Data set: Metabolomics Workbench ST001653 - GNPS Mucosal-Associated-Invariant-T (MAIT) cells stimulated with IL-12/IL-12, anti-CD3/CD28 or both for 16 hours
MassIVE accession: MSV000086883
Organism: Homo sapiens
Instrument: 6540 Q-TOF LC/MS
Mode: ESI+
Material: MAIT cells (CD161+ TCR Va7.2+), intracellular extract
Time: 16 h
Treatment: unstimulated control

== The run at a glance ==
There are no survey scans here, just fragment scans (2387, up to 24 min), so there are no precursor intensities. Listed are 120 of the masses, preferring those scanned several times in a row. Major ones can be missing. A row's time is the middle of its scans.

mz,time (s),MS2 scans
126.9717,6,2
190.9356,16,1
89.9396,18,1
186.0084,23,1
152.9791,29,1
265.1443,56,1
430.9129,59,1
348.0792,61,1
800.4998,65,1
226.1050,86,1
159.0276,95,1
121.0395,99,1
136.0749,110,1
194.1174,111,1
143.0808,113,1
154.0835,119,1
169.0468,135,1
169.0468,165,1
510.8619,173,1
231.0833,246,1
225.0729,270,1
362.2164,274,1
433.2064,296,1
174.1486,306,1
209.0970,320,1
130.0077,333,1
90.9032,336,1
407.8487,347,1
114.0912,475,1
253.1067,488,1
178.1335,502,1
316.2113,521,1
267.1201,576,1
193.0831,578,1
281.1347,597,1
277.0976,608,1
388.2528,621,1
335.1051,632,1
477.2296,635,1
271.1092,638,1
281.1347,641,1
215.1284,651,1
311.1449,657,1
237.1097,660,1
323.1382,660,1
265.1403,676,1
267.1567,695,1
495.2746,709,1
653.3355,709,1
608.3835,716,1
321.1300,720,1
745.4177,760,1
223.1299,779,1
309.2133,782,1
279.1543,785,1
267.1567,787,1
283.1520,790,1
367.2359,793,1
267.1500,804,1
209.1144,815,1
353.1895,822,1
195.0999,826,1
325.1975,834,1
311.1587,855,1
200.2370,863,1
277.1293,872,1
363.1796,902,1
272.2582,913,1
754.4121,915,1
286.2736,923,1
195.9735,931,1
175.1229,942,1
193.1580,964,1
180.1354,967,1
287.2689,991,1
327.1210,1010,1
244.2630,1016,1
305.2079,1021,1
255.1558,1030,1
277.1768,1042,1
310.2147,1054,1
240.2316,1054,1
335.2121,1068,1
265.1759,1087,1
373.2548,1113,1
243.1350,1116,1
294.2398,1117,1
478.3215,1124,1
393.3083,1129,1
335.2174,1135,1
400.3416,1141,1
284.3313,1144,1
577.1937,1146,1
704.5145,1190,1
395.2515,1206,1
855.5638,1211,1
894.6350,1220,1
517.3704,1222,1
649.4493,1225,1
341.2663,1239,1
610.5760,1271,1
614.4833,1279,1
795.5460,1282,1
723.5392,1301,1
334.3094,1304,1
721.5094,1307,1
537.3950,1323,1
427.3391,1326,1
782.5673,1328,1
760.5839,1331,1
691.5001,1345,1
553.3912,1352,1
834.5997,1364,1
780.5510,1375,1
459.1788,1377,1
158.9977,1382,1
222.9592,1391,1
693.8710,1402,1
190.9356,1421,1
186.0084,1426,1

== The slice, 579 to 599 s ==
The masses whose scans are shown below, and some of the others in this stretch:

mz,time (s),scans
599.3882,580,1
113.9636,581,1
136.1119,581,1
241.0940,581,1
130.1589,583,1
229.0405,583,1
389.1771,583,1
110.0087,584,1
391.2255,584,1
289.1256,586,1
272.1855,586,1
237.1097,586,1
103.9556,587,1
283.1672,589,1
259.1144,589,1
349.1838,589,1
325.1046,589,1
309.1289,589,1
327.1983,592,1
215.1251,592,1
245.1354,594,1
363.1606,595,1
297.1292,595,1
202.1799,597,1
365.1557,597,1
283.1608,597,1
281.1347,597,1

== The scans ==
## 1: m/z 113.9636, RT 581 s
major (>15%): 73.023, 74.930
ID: Likely inorganic or metal-containing ion. A better scan would help confirm this.

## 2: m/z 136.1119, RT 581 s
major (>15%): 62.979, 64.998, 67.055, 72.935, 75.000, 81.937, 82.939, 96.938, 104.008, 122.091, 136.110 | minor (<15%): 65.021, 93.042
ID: Tentative composition C9H14N+. Some main peaks are unassigned, so the spectrum may be mixed.

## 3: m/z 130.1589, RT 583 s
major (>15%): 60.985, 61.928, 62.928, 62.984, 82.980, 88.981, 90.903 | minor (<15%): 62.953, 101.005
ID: Tentative composition C8H20N+. Some main peaks are unassigned, so the spectrum may be mixed.

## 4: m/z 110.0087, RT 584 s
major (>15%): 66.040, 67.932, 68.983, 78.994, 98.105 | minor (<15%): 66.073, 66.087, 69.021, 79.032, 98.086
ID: Likely inorganic or metal-containing ion. A better scan would help confirm this.

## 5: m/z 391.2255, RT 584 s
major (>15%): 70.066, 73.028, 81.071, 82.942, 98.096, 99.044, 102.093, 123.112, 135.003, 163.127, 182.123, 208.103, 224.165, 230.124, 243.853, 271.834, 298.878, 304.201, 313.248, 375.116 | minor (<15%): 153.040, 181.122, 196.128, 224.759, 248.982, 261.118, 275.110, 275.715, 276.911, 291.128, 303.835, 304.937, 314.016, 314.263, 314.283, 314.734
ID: Unassigned.

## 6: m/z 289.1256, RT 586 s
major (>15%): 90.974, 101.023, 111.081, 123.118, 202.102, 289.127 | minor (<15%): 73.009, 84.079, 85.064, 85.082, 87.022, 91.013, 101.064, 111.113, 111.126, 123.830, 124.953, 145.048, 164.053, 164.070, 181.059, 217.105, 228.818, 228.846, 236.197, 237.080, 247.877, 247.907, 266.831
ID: Unknown.

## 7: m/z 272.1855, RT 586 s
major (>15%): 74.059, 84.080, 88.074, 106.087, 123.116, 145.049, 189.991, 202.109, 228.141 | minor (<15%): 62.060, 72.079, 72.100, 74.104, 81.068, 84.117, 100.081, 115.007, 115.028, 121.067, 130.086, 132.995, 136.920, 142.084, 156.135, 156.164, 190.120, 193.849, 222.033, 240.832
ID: Ion C14H26NO4+, likely [M+H]+ of C14H25NO4; structure open.
Assigned peaks: 145.049 C6H9O4+; 130.086 C6H12NO2+; 123.116 C9H15+; 106.087 C4H12NO2+; 84.080 C5H10N+; 74.059 C3H8NO+; 62.060 C2H8NO+
Structure candidates for C14H25NO4 [M+H]+, most likely first: (1-methoxy-2,2,6-trimethylpiperidin-4-yl) 4-oxopentanoate, CON1C(C)CC(OC(=O)CCC(C)=O)CC1(C)C (0.07); CC(C=O)CC(=O)OC1CC(C)(C)N(O)C(C)(C)C1 (0.04); CC1(C)CC(OC(=O)C2CCOC2)CC(C)(C)N1O (0.03); not listed (0.86)

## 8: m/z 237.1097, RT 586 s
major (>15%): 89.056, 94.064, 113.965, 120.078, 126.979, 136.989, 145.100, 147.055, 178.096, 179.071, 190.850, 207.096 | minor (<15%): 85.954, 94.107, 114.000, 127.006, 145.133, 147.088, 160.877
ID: No annotation.

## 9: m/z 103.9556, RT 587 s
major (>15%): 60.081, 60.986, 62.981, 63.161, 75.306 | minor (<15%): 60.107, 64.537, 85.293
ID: Likely inorganic or metal-containing ion. A better scan would help confirm this.

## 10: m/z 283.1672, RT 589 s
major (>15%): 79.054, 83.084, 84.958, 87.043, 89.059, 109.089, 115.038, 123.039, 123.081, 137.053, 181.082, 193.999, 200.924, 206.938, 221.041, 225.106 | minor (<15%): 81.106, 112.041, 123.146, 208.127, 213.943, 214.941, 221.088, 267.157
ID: Unassigned.

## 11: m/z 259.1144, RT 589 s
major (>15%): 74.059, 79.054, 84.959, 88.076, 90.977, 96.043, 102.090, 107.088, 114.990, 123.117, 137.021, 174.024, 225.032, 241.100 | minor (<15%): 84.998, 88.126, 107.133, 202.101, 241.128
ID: Not annotated.

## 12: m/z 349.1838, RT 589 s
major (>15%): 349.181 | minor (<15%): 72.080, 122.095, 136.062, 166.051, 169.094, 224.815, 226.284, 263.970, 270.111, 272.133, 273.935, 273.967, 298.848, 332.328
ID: Tentative composition C14H30NaO8+. This ion alone may not settle the call.

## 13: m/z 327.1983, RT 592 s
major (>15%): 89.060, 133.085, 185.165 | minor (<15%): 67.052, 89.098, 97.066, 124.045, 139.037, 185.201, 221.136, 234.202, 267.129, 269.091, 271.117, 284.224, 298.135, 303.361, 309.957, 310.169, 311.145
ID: Ion C18H31O3S+, likely [M+H]+ of C18H30O3S; structure open. Likely class: Benzene and substituted derivatives.
Assigned peaks: 97.066 C6H9O+
Structure candidates for C18H30O3S [M+H]+, most likely first: Dodecylbenzenesulfonic acid, CCCCCCCCCCCCc1ccc(S(=O)(=O)O)cc1 (0.16); not listed (0.84)

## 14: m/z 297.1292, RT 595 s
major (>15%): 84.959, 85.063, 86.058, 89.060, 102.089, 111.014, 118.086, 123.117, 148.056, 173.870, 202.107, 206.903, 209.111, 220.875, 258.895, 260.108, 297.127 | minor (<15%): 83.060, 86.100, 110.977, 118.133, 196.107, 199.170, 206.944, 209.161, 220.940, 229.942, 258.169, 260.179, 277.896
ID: No annotation.

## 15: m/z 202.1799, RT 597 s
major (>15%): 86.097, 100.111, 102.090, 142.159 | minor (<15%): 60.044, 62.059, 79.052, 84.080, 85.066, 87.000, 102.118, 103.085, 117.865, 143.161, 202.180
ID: Ion C11H24NO2+, likely [M+H]+ of C11H23NO2; structure open. Likely class: Carboxylic acids and derivatives.
Assigned peaks: 202.180 C11H24NO2+ (precursor); 142.159 C9H20N+; 100.111 C6H14N+; 86.097 C5H12N+; 85.066 C5H9O+; 84.080 C5H10N+; 62.059 C2H8NO+; 60.044 C2H6NO+

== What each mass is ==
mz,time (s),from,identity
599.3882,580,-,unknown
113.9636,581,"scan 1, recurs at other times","probably an inorganic or metal-containing ion (perhaps background, or a peak's tail)"
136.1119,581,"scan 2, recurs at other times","tentatively C9H14N+ (the spectrum may be mixed) (perhaps background, or a peak's tail)"
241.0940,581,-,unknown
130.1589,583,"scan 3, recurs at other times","tentatively C8H20N+ (the spectrum may be mixed) (perhaps background, or a peak's tail)"
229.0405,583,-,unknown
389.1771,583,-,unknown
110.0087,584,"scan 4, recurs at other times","probably an inorganic or metal-containing ion (perhaps background, or a peak's tail)"
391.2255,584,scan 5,unknown
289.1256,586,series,"probably a PEG-type polymer or detergent, in a series with steps of C2H4O"
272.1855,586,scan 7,probably C14H25NO4 [M+H]+
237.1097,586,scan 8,unknown
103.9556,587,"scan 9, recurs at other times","probably an inorganic or metal-containing ion (perhaps background, or a peak's tail)"
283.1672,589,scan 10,unknown
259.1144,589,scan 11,unknown
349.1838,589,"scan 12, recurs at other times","tentatively C14H30NaO8+ (perhaps background, or a peak's tail)"
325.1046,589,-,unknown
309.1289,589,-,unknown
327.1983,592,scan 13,probably C18H30O3S [M+H]+
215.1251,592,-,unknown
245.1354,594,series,"probably a PEG-type polymer or detergent, in a series with steps of C2H4O"
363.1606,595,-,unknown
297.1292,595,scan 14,unknown
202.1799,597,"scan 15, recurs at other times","probably C11H23NO2 [M+H]+ (perhaps background, or a peak's tail)"
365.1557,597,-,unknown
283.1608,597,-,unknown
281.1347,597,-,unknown